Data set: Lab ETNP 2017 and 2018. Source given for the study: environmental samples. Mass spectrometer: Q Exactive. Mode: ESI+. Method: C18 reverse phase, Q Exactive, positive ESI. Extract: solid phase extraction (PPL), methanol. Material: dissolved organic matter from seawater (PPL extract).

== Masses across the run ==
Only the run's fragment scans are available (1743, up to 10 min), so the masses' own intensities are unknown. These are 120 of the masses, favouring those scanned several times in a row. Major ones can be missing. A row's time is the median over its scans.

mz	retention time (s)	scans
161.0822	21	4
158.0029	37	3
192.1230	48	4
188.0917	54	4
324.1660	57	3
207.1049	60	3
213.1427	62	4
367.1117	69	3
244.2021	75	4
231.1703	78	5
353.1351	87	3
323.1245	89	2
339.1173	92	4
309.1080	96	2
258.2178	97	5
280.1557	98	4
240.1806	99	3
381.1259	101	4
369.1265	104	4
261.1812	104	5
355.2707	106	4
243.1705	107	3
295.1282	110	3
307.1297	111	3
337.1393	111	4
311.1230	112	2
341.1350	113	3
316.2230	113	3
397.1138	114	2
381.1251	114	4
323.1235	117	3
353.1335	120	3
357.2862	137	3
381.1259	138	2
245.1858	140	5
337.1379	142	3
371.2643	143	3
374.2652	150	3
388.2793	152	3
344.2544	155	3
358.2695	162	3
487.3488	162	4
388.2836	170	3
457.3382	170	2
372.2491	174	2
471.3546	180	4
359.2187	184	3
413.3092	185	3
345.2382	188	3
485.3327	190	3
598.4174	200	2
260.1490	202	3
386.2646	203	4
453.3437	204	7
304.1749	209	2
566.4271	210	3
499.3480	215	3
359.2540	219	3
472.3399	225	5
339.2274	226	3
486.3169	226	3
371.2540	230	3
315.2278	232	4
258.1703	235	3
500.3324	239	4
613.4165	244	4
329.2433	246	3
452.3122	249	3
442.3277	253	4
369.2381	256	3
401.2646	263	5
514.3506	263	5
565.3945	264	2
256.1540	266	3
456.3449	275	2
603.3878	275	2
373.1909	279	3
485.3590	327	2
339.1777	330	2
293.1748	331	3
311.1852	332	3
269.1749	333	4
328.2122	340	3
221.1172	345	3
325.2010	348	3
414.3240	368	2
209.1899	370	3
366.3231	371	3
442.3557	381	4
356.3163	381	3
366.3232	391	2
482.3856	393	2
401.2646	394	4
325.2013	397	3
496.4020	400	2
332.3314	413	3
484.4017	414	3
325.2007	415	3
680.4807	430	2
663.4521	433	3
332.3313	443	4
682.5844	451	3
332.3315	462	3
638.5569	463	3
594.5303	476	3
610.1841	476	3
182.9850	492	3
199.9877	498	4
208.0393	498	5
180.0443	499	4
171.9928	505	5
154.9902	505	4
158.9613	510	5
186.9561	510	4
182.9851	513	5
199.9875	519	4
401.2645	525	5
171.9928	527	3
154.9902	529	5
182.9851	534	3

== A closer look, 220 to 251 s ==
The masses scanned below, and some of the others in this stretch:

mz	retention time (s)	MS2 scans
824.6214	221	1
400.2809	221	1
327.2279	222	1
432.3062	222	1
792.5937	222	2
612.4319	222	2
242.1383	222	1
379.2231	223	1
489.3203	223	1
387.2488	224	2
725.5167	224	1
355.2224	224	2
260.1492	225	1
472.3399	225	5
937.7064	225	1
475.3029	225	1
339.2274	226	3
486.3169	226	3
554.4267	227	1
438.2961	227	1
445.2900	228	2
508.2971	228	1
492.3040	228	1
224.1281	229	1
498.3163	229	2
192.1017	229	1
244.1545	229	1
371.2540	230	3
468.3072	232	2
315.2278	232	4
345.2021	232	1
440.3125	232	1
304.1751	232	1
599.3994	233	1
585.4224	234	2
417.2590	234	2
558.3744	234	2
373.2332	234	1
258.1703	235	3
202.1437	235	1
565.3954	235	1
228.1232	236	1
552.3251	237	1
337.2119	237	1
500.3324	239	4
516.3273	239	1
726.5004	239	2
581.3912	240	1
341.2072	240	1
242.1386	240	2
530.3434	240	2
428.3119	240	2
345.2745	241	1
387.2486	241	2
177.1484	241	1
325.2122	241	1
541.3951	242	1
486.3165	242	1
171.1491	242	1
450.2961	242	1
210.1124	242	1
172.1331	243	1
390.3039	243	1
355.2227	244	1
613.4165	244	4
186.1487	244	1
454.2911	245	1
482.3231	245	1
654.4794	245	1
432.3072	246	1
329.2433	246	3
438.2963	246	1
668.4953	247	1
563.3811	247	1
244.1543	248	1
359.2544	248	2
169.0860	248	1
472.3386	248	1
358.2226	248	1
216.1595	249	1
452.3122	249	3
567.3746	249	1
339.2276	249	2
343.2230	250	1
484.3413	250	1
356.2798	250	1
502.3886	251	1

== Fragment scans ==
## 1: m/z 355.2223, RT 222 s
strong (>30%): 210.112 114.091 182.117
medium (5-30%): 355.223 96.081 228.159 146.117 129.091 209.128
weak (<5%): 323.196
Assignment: The ion is C18H31N2O5+. Another ion of the same compound would help confirm this. (p = 0.95).
Peaks: 96.081 = C6H10N+; 114.091 = C6H12NO+; 129.091 = C7H13O2+; 146.117 = C7H16NO2+; 182.117 = C10H16NO2+; 209.128 = C11H17N2O2+; 210.112 = C11H16NO3+; 228.159 = C12H22NO3+; 323.196 = C17H27N2O4+ (CH4O lost); 355.223 = C18H31N2O5+ (precursor)

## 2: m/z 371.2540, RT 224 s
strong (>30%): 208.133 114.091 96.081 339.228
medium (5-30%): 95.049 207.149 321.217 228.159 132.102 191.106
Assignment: Likely formula C19H34N2O5 ([M+H]+, ion C19H35N2O5+). (p = 0.94).
Peaks: 95.049 = C6H7O+; 96.081 = C6H10N+; 114.091 = C6H12NO+; 132.102 = C6H14NO2+; 191.106 = C12H15O2+; 207.149 = C12H19N2O+; 208.133 = C12H18NO2+; 228.159 = C12H22NO3+; 321.217 = C18H29N2O3+; 339.228 = C18H31N2O4+ (CH4O lost)

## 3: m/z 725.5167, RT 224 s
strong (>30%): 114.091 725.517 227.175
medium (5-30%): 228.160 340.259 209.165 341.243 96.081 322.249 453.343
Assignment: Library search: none. Formula: undetermined. Low-mass fragments fit 114.091 C6H12NO+, 96.081 C6H10N+.

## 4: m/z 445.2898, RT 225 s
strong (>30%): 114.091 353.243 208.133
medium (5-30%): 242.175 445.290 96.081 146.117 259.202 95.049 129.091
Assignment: Ion formula probably C22H41N2O7+. (p = 0.75).
Peaks: 95.049 = C6H7O+; 96.081 = C6H10N+; 114.091 = C6H12NO+; 129.091 = C7H13O2+; 146.117 = C7H16NO2+; 208.133 = C12H18NO2+; 242.175 = C13H24NO3+; 259.202 = C13H27N2O3+; 353.243 = C19H33N2O4+ (C3H8O3 lost); 445.290 = C22H41N2O7+ (precursor)

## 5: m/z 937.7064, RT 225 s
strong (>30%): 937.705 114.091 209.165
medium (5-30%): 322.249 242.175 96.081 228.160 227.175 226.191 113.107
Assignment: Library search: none. Formula: undetermined. Low-mass fragments fit 114.091 C6H12NO+, 113.107 C6H13N2+, 96.081 C6H10N+.

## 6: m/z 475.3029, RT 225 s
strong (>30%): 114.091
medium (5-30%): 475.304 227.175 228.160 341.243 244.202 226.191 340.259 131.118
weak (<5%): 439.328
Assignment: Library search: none. Tentative formulas, best first: C24H39N6O4+, score 0.56. The first would be C24H38N6O4 as [M+H]+. Under C24H39N6O4+: assigned ions: 340.259 C18H34N3O3+, 244.202 C12H26N3O2+, 228.160 C12H22NO3+, 227.175 C12H23N2O2+, 226.191 C12H24N3O+, 131.118 C6H15N2O+, 114.091 C6H12NO+.

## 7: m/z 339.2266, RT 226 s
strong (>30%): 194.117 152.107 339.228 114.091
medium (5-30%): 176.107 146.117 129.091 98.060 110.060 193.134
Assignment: The ion is C18H31N2O4+. (p = 0.99).
Peaks: 98.060 = C5H8NO+; 110.060 = C6H8NO+; 114.091 = C6H12NO+; 129.091 = C7H13O2+; 146.117 = C7H16NO2+; 152.107 = C9H14NO+; 176.107 = C11H14NO+; 193.134 = C11H17N2O+; 194.117 = C11H16NO2+; 339.228 = C18H31N2O4+ (precursor)

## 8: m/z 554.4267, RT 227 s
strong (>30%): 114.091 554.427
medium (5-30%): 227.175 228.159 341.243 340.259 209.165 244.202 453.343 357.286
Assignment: Likely formula C29H55N5O5 ([M+H]+, ion C29H56N5O5+). (p = 0.98).
Peaks: 114.091 = C6H12NO+; 209.165 = C12H21N2O+; 227.175 = C12H23N2O2+; 228.159 = C12H22NO3+; 244.202 = C12H26N3O2+; 340.259 = C18H34N3O3+; 341.243 = C18H33N2O4+; 357.286 = C18H37N4O3+; 453.343 = C24H45N4O4+; 554.427 = C29H56N5O5+ (precursor)

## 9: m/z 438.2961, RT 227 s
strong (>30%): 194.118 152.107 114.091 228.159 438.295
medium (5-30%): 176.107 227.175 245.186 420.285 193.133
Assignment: Likely formula C23H39N3O5 ([M+H]+, ion C23H40N3O5+). (p = 0.86).
Peaks: 114.091 = C6H12NO+; 152.107 = C9H14NO+; 176.107 = C11H14NO+; 193.133 = C11H17N2O+; 194.118 = C11H16NO2+; 227.175 = C12H23N2O2+; 228.159 = C12H22NO3+; 245.186 = C12H25N2O3+; 420.285 = C23H38N3O4+ (H2O lost); 438.295 = C23H40N3O5+ (precursor)

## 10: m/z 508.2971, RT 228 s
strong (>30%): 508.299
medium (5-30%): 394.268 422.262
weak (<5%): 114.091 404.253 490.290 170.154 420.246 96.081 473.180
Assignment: Likely formula C24H43N3O7 ([M+Na]+, ion C24H43N3NaO7+). Another ion of the same compound would help confirm this. (p = 0.76).
Peaks: 114.091 = C6H12NO+; 394.268 = C19H37N3NaO4+; 422.262 = C20H37N3NaO5+ (C4H6O2 lost); 490.290 = C24H41N3NaO6+ (H2O lost); 508.299 = C24H43N3NaO7+ (precursor)

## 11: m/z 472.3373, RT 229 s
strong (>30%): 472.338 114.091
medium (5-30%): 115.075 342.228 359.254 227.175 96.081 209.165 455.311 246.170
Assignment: Likely formula C24H45N3O6 ([M+H]+, ion C24H46N3O6+). (p = 0.97).
Peaks: 96.081 = C6H10N+; 114.091 = C6H12NO+; 115.075 = C6H11O2+; 209.165 = C12H21N2O+; 227.175 = C12H23N2O2+; 246.170 = C12H24NO4+; 342.228 = C18H32NO5+; 359.254 = C18H35N2O5+; 455.311 = C24H43N2O6+ (NH3 lost); 472.338 = C24H46N3O6+ (precursor)

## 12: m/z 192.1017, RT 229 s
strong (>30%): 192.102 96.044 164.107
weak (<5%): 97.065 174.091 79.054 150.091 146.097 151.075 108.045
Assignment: The ion is C11H14NO2+. (p = 0.99).
Peaks: 96.044 = C5H6NO+ (C6H8O lost); 97.065 = C6H9O+ (C5H5NO lost); 164.107 = C10H14NO+ (CO lost); 192.102 = C11H14NO2+ (precursor)

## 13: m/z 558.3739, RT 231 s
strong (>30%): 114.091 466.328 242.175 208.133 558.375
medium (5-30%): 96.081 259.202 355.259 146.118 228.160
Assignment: Likely formula C28H51N3O8 ([M+H]+, ion C28H52N3O8+). (p = 0.99).
Peaks: 96.081 = C6H10N+; 114.091 = C6H12NO+; 146.118 = C7H16NO2+; 208.133 = C12H18NO2+; 228.160 = C12H22NO3+; 242.175 = C13H24NO3+; 259.202 = C13H27N2O3+; 355.259 = C19H35N2O4+; 466.328 = C25H44N3O5+ (C3H8O3 lost); 558.375 = C28H52N3O8+ (precursor)

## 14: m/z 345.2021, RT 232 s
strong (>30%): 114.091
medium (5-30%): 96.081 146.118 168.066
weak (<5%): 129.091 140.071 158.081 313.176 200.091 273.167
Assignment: Likely formula C16H28N2O6 ([M+H]+, ion C16H29N2O6+). (p = 0.76).
Possible structures for C16H28N2O6 [M+H]+ (probability): 0.17 COC(=O)CCCCCNC(=O)C(=O)NCCCCCC(=O)OC (in silico); 0.83 something else
Peaks: 96.081 = C6H10N+; 114.091 = C6H12NO+; 146.118 = C7H16NO2+; 168.066 = C8H10NO3+

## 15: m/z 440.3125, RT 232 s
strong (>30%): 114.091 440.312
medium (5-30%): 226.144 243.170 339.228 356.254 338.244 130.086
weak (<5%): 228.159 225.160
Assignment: The ion is C23H42N3O5+. (p = 0.97).
Peaks: 114.091 = C6H12NO+; 130.086 = C6H12NO2+; 225.160 = C12H21N2O2+; 226.144 = C12H20NO3+; 228.159 = C12H22NO3+; 243.170 = C12H23N2O3+; 338.244 = C18H32N3O3+; 339.228 = C18H31N2O4+; 356.254 = C18H34N3O4+ (C5H8O lost); 440.312 = C23H42N3O5+ (precursor)

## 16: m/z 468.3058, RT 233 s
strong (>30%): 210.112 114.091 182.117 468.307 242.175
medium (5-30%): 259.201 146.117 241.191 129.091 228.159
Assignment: Likely formula C24H41N3O6 ([M+H]+, ion C24H42N3O6+). (p = 0.80). Likely class: Carboxylic acids and derivatives.
Possible structures for C24H41N3O6 [M+H]+ (probability): 0.14 COC(=O)CCCCCNC(=O)CCCCCNC(=O)CCCCCN1C(=O)CC(C)C1=O (in silico); 0.86 something else
Peaks: 114.091 = C6H12NO+; 129.091 = C7H13O2+; 146.117 = C7H16NO2+; 182.117 = C10H16NO2+; 210.112 = C11H16NO3+; 228.159 = C12H22NO3+; 241.191 = C13H25N2O2+; 242.175 = C13H24NO3+; 259.201 = C13H27N2O3+; 468.307 = C24H42N3O6+ (precursor)

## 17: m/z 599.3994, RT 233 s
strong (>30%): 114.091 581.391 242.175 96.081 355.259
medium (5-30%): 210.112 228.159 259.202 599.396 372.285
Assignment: Likely formula C30H54N4O8 ([M+H]+, ion C30H55N4O8+). (p = 0.99).
Possible structures for C30H54N4O8 [M+H]+ (probability): 0.10 COC(=O)CCCCCNC(=O)CCCCCNC(=O)CCCCCNC(=O)CCCCCNC(=O)CCCC(=O)O (in silico); 0.90 something else
Peaks: 96.081 = C6H10N+; 114.091 = C6H12NO+; 210.112 = C11H16NO3+; 228.159 = C12H22NO3+; 242.175 = C13H24NO3+; 259.202 = C13H27N2O3+; 355.259 = C19H35N2O4+; 372.285 = C19H38N3O4+; 581.391 = C30H53N4O7+ (H2O lost); 599.396 = C30H55N4O8+ (precursor)

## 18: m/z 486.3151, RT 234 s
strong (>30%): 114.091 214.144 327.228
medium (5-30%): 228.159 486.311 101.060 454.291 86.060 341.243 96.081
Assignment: Elutes with scan 10, and the two masses fit one molecule, C24H43N3O7, as [M+Na]+ there and [M+H]+ here. Tentatively O=C(O)CCCCCNC(=O)CCCCCNC(=O)CCCCCNC(=O)CCCCC(=O)O or a related isomer (C24H43N3O7, [M+H]+). (p = 0.52).
Possible structures for C24H43N3O7 [M+H]+ (probability): 0.16 O=C(O)CCCCCNC(=O)CCCCCNC(=O)CCCCCNC(=O)CCCCC(=O)O; 0.84 something else
Peaks: 86.060 = C4H8NO+; 96.081 = C6H10N+; 101.060 = C5H9O2+; 114.091 = C6H12NO+; 214.144 = C11H20NO3+; 228.159 = C12H22NO3+; 327.228 = C17H31N2O4+; 341.243 = C18H33N2O4+; 454.291 = C23H40N3O6+ (CH4O lost)

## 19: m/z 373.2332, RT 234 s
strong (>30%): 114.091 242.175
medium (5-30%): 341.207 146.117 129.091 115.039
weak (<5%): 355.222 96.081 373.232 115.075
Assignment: Likely formula C18H32N2O6 ([M+H]+, ion C18H33N2O6+). (p = 0.99). Likely class: Fatty Acyls.
Possible structures for C18H32N2O6 [M+H]+ (probability): 0.18 COC(=O)CCCCCNC(=O)CCCCCNC(=O)CCCC(=O)O (in silico); 0.82 something else
Peaks: 96.081 = C6H10N+; 114.091 = C6H12NO+; 115.039 = C5H7O3+; 129.091 = C7H13O2+; 146.117 = C7H16NO2+; 242.175 = C13H24NO3+; 341.207 = C17H29N2O5+ (CH4O lost); 355.222 = C18H31N2O5+ (H2O lost); 373.232 = C18H33N2O6+ (precursor)

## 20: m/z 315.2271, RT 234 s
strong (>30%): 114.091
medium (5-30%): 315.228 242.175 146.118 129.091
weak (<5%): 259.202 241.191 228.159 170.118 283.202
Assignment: Likely formula C16H30N2O4 ([M+H]+, ion C16H31N2O4+). (p = 0.98).
Possible structures for C16H30N2O4 [M+H]+ (probability): 0.13 CCC(=O)NCCCCCC(=O)NCCCCCC(=O)OC (in silico); 0.87 something else
Peaks: 114.091 = C6H12NO+; 129.091 = C7H13O2+; 146.118 = C7H16NO2+; 242.175 = C13H24NO3+ (C3H7NO lost); 259.202 = C13H27N2O3+ (C3H4O lost); 315.228 = C16H31N2O4+ (precursor)

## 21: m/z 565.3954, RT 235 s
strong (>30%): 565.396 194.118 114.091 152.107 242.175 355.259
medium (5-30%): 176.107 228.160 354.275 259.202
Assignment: Ion formula probably C30H53N4O6+. (p = 0.75).
Peaks: 114.091 = C6H12NO+; 152.107 = C9H14NO+; 176.107 = C11H14NO+; 194.118 = C11H16NO2+; 228.160 = C12H22NO3+; 242.175 = C13H24NO3+; 259.202 = C13H27N2O3+; 354.275 = C19H36N3O3+; 355.259 = C19H35N2O4+; 565.396 = C30H53N4O6+ (precursor)

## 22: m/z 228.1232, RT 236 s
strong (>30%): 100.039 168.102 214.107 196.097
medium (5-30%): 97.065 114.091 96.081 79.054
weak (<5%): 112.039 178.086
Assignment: The ion is C11H18NO4+. (p = 0.99).
Peaks: 79.054 = C6H7+; 96.081 = C6H10N+; 97.065 = C6H9O+; 100.039 = C4H6NO2+; 112.039 = C5H6NO2+; 114.091 = C6H12NO+; 168.102 = C9H14NO2+ (C2H4O2 lost); 196.097 = C10H14NO3+ (CH4O lost); 214.107 = C10H16NO4+ (CH2 lost)

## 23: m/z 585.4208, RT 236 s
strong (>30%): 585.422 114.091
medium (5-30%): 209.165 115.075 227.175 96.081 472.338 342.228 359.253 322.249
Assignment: Ion formula probably C30H57N4O7+. (p = 0.79).
Peaks: 96.081 = C6H10N+; 114.091 = C6H12NO+; 115.075 = C6H11O2+; 209.165 = C12H21N2O+; 227.175 = C12H23N2O2+; 322.249 = C18H32N3O2+; 342.228 = C18H32NO5+; 359.253 = C18H35N2O5+; 472.338 = C24H46N3O6+; 585.422 = C30H57N4O7+ (precursor)

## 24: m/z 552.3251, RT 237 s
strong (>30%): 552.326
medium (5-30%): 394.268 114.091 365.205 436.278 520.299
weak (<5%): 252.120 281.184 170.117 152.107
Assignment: Likely formula C26H47N3O8 ([M+Na]+, ion C26H47N3NaO8+). Another ion of the same compound would help confirm this. (p = 0.92).
Peaks: 114.091 = C6H12NO+; 152.107 = C9H14NO+; 170.117 = C9H16NO2+; 281.184 = C13H26N2NaO3+; 365.205 = C17H30N2NaO5+; 394.268 = C19H37N3NaO4+; 436.278 = C21H39N3NaO5+; 520.299 = C25H43N3NaO7+ (CH4O lost); 552.326 = C26H47N3NaO8+ (precursor)

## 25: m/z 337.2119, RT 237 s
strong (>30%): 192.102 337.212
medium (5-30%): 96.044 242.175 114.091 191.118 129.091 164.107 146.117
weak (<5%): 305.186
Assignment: Likely formula C18H28N2O4 ([M+H]+, ion C18H29N2O4+). (p = 0.93).
Peaks: 96.044 = C5H6NO+; 114.091 = C6H12NO+; 129.091 = C7H13O2+; 146.117 = C7H16NO2+; 164.107 = C10H14NO+; 191.118 = C11H15N2O+; 192.102 = C11H14NO2+; 242.175 = C13H24NO3+ (C5H5NO lost); 337.212 = C18H29N2O4+ (precursor)

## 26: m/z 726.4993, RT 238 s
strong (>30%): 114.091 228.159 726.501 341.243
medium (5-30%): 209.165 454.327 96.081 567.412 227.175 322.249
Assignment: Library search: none. Formula: undetermined. Low-mass fragments fit 114.091 C6H12NO+, 96.081 C6H10N+.

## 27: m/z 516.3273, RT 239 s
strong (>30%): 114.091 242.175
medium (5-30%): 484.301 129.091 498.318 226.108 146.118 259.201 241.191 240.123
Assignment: Likely formula C25H45N3O8 ([M+H]+, ion C25H46N3O8+). (p = 0.96).
Peaks: 114.091 = C6H12NO+; 129.091 = C7H13O2+; 146.118 = C7H16NO2+; 226.108 = C11H16NO4+; 240.123 = C12H18NO4+; 241.191 = C13H25N2O2+; 242.175 = C13H24NO3+; 259.201 = C13H27N2O3+; 484.301 = C24H42N3O7+ (CH4O lost); 498.318 = C25H44N3O7+ (H2O lost)

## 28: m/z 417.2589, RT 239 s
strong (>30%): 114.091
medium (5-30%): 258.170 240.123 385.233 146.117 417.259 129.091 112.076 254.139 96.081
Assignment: Likely formula C20H36N2O7 ([M+H]+, ion C20H37N2O7+). (p = 0.97).
Peaks: 96.081 = C6H10N+; 112.076 = C6H10NO+; 114.091 = C6H12NO+; 129.091 = C7H13O2+; 146.117 = C7H16NO2+; 240.123 = C12H18NO4+; 254.139 = C13H20NO4+; 258.170 = C13H24NO4+; 385.233 = C19H33N2O6+ (CH4O lost); 417.259 = C20H37N2O7+ (precursor)

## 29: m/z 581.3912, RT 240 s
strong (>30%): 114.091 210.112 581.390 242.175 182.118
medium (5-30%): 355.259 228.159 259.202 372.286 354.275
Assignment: Likely formula C30H52N4O7 ([M+H]+, ion C30H53N4O7+). (p = 0.71).
Possible structures for C30H52N4O7 [M+H]+ (probability): 0.14 COC(=O)CCCCCNC(=O)CCCCCNC(=O)CCCCCNC(=O)CCCCCN1C(=O)CC(C)C1=O (in silico); 0.86 something else
Peaks: 114.091 = C6H12NO+; 182.118 = C10H16NO2+; 210.112 = C11H16NO3+; 228.159 = C12H22NO3+; 242.175 = C13H24NO3+; 259.202 = C13H27N2O3+; 354.275 = C19H36N3O3+; 355.259 = C19H35N2O4+; 372.286 = C19H38N3O4+; 581.390 = C30H53N4O7+ (precursor)

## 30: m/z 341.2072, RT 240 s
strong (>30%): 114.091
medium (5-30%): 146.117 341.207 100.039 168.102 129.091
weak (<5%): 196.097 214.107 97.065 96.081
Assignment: The ion is C17H29N2O5+. (p = 0.96).
Peaks: 100.039 = C4H6NO2+; 114.091 = C6H12NO+; 129.091 = C7H13O2+; 146.117 = C7H16NO2+; 168.102 = C9H14NO2+; 341.207 = C17H29N2O5+ (precursor)

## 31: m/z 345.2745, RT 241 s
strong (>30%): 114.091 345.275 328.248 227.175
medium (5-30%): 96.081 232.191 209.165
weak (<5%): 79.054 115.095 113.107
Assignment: Likely formula C18H36N2O4 ([M+H]+, ion C18H37N2O4+). (p = 0.99).
Possible structures for C18H36N2O4 [M+H]+ (probability): 0.24 CCCCOCCOC(=O)CCCCCNC(=O)CCCCCN (in silico); 0.76 something else
Peaks: 79.054 = C6H7+; 96.081 = C6H10N+; 114.091 = C6H12NO+; 227.175 = C12H23N2O2+; 232.191 = C12H26NO3+; 328.248 = C18H34NO4+ (NH3 lost); 345.275 = C18H37N2O4+ (precursor)

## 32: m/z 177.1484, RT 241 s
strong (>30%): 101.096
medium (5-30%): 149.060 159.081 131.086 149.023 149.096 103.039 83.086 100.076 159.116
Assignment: Likely formula C9H20O3 ([M+H]+, ion C9H21O3+). (p = 0.98). Likely class: Organooxygen compounds.
Possible structures for C9H20O3 [M+H]+ (probability): 0.13 1-(1-propoxypropan-2-yloxy)propan-2-ol, CCCOCC(C)OCC(C)O; 0.87 something else
Peaks: 83.086 = C6H11+; 101.096 = C6H13O+ (C3H8O2 lost)

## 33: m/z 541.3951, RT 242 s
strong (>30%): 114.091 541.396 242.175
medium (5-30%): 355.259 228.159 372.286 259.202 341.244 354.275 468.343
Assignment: Likely formula C28H52N4O6 ([M+H]+, ion C28H53N4O6+). (p = 1.00).
Possible structures for C28H52N4O6 [M+H]+ (probability): 0.10 CCC(=O)NCCCCCC(=O)NCCCCCC(=O)NCCCCCC(=O)NCCCCCC(=O)OC (in silico); 0.90 something else
Peaks: 114.091 = C6H12NO+; 228.159 = C12H22NO3+; 242.175 = C13H24NO3+; 259.202 = C13H27N2O3+; 341.244 = C18H33N2O4+; 354.275 = C19H36N3O3+; 355.259 = C19H35N2O4+; 372.286 = C19H38N3O4+; 468.343 = C25H46N3O5+ (C3H7NO lost); 541.396 = C28H53N4O6+ (precursor)

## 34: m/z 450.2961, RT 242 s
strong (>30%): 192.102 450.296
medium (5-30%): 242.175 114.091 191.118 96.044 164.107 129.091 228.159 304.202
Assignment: Likely formula C24H39N3O5 ([M+H]+, ion C24H40N3O5+). (p = 0.97). Likely class: Fatty Acyls.
Peaks: 96.044 = C5H6NO+; 114.091 = C6H12NO+; 129.091 = C7H13O2+; 164.107 = C10H14NO+; 191.118 = C11H15N2O+; 192.102 = C11H14NO2+; 228.159 = C12H22NO3+; 242.175 = C13H24NO3+; 304.202 = C17H26N3O2+; 450.296 = C24H40N3O5+ (precursor)

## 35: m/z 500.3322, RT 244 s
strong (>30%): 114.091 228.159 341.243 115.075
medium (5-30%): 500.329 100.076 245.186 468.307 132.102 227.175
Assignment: Likely formula C25H45N3O7 ([M+H]+, ion C25H46N3O7+). (p = 0.99).
Possible structures for C25H45N3O7 [M+H]+ (probability): 0.13 COC(=O)CCCCC(=O)NCCCCCC(=O)NCCCCCC(=O)NCCCCCC(=O)O (in silico); 0.87 something else
Peaks: 100.076 = C5H10NO+; 114.091 = C6H12NO+; 115.075 = C6H11O2+; 132.102 = C6H14NO2+; 227.175 = C12H23N2O2+; 228.159 = C12H22NO3+; 245.186 = C12H25N2O3+; 341.243 = C18H33N2O4+; 468.307 = C24H42N3O6+ (CH4O lost); 500.329 = C25H46N3O7+ (precursor)

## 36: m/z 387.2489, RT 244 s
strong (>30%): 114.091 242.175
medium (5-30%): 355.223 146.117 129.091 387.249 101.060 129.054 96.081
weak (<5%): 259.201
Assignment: Likely formula C19H34N2O6 ([M+H]+, ion C19H35N2O6+). (p = 0.98).
Possible structures for C19H34N2O6 [M+H]+ (probability): 0.16 COC(=O)CCCCCNC(=O)CCCCCNC(=O)CCCCC(=O)O (in silico); 0.84 something else
Peaks: 96.081 = C6H10N+; 101.060 = C5H9O2+; 114.091 = C6H12NO+; 129.054 = C6H9O3+; 129.091 = C7H13O2+; 146.117 = C7H16NO2+; 242.175 = C13H24NO3+; 259.201 = C13H27N2O3+; 355.223 = C18H31N2O5+ (CH4O lost); 387.249 = C19H35N2O6+ (precursor)

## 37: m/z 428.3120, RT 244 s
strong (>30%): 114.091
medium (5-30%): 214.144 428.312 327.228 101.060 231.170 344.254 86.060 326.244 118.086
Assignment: Likely formula C22H41N3O5 ([M+H]+, ion C22H42N3O5+). (p = 0.92). Likely class: Fatty Acyls.
Peaks: 86.060 = C4H8NO+; 101.060 = C5H9O2+; 114.091 = C6H12NO+; 118.086 = C5H12NO2+; 214.144 = C11H20NO3+; 231.170 = C11H23N2O3+; 326.244 = C17H32N3O3+; 327.228 = C17H31N2O4+; 344.254 = C17H34N3O4+ (C5H8O lost); 428.312 = C22H42N3O5+ (precursor)

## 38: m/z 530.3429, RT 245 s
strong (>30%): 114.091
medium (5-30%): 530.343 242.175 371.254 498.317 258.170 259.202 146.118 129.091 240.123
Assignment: Elutes with scan 24, and the two masses fit one molecule, C26H47N3O8, as [M+Na]+ there and [M+H]+ here. So this ion is probably C26H48N3O8+.
Peaks: 114.091 = C6H12NO+; 129.091 = C7H13O2+; 146.118 = C7H16NO2+; 240.123 = C12H18NO4+; 242.175 = C13H24NO3+; 258.170 = C13H24NO4+; 259.202 = C13H27N2O3+; 371.254 = C19H35N2O5+; 498.317 = C25H44N3O7+ (CH4O lost); 530.343 = C26H48N3O8+ (precursor)

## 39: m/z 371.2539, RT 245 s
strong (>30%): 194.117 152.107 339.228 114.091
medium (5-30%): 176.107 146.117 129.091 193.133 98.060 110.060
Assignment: Ion formula probably C19H35N2O5+. (p = 0.88).
Peaks: 98.060 = C5H8NO+; 110.060 = C6H8NO+; 114.091 = C6H12NO+; 129.091 = C7H13O2+; 146.117 = C7H16NO2+; 152.107 = C9H14NO+; 176.107 = C11H14NO+; 193.133 = C11H17N2O+; 194.117 = C11H16NO2+; 339.228 = C18H31N2O4+ (CH4O lost)

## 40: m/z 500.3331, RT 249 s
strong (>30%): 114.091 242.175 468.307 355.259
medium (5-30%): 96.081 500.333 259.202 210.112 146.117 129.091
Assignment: Likely formula C25H45N3O7 ([M+H]+, ion C25H46N3O7+). (p = 0.98). Likely class: Fatty Acyls.
Peaks: 96.081 = C6H10N+; 114.091 = C6H12NO+; 129.091 = C7H13O2+; 146.117 = C7H16NO2+; 210.112 = C11H16NO3+; 242.175 = C13H24NO3+; 259.202 = C13H27N2O3+; 355.259 = C19H35N2O4+; 468.307 = C24H42N3O6+ (CH4O lost); 500.333 = C25H46N3O7+ (precursor)

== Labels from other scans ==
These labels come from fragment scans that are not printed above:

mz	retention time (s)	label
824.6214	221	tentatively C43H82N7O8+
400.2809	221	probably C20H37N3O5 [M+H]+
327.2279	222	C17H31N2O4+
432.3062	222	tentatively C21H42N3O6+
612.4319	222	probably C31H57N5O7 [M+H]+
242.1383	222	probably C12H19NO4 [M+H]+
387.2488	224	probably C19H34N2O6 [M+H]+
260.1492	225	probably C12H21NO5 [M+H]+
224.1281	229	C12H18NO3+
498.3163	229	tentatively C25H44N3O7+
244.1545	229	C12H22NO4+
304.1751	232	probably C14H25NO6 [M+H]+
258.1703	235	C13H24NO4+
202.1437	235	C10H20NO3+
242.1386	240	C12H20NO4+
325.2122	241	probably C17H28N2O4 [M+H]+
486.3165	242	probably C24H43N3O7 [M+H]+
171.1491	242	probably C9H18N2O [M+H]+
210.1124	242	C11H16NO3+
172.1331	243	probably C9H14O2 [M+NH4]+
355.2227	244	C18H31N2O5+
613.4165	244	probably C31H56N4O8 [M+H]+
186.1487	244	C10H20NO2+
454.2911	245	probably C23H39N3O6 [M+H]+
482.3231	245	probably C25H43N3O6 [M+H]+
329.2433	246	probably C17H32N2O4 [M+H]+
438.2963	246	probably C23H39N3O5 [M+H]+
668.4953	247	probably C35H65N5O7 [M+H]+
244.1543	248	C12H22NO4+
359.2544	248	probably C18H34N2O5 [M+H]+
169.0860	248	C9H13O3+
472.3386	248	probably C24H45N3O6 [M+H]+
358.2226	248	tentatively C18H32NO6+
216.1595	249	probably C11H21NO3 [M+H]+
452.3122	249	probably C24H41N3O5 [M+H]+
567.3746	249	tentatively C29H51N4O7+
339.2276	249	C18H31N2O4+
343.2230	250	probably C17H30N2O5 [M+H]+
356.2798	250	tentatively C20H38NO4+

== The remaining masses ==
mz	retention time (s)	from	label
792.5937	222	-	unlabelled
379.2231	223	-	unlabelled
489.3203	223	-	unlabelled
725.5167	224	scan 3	unlabelled
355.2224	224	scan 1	probably C18H31N2O5+
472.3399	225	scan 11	probably C24H45N3O6 [M+H]+
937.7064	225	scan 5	unlabelled
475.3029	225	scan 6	unlabelled
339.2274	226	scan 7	C18H31N2O4+
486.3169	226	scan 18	tentatively O=C(O)CCCCCNC(=O)CCCCCNC(=O)CCCCCNC(=O)CCCCC(=O)O or an isomer, C24H43N3O7 [M+H]+, usually a lab contaminant
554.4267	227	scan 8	probably C29H55N5O5 [M+H]+
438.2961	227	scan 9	probably C23H39N3O5 [M+H]+
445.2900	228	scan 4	tentatively C22H41N2O7+
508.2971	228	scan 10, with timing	probably [M+Na]+ of the molecule that gives 486.3169 (C24H43N3O7), usually a lab contaminant
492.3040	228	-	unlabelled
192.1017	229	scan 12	C11H14NO2+
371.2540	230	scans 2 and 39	probably C19H34N2O5 [M+H]+
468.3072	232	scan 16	probably C24H41N3O6 [M+H]+
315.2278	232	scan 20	probably C16H30N2O4 [M+H]+
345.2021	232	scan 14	probably C16H28N2O6 [M+H]+
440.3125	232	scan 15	C23H42N3O5+
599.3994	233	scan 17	probably C30H54N4O8 [M+H]+
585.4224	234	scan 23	tentatively C30H57N4O7+
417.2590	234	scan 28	probably C20H36N2O7 [M+H]+
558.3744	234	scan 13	probably C28H51N3O8 [M+H]+
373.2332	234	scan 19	probably C18H32N2O6 [M+H]+
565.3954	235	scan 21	tentatively C30H53N4O6+
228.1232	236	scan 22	C11H18NO4+
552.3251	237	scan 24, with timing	probably [M+Na]+ of the molecule that gives 530.3434 (C26H47N3O8)
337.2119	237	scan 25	probably C18H28N2O4 [M+H]+
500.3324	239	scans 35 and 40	probably C25H45N3O7 [M+H]+
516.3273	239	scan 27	probably C25H45N3O8 [M+H]+
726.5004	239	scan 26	unlabelled
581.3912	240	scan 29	probably C30H52N4O7 [M+H]+
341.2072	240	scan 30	C17H29N2O5+
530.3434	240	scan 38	probably C26H47N3O8 [M+H]+
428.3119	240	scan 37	probably C22H41N3O5 [M+H]+
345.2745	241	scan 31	probably C18H36N2O4 [M+H]+
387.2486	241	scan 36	probably C19H34N2O6 [M+H]+
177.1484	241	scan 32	probably C9H20O3 [M+H]+
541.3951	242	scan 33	probably C28H52N4O6 [M+H]+
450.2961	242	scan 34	probably C24H39N3O5 [M+H]+
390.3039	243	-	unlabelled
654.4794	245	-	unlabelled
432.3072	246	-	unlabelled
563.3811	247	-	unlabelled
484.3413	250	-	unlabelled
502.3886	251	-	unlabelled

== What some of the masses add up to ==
- At 226 s, 2 masses probably come from one molecule, tentatively O=C(O)CCCCCNC(=O)CCCCCNC(=O)CCCCCNC(=O)CCCCC(=O)O or an isomer (C24H43N3O7), usually a lab contaminant: 486.3169 [M+H]+ and 508.2971 [M+Na]+.
- At 240 s, 2 masses probably come from one molecule, C26H47N3O8: 530.3434 [M+H]+ and 552.3251 [M+Na]+.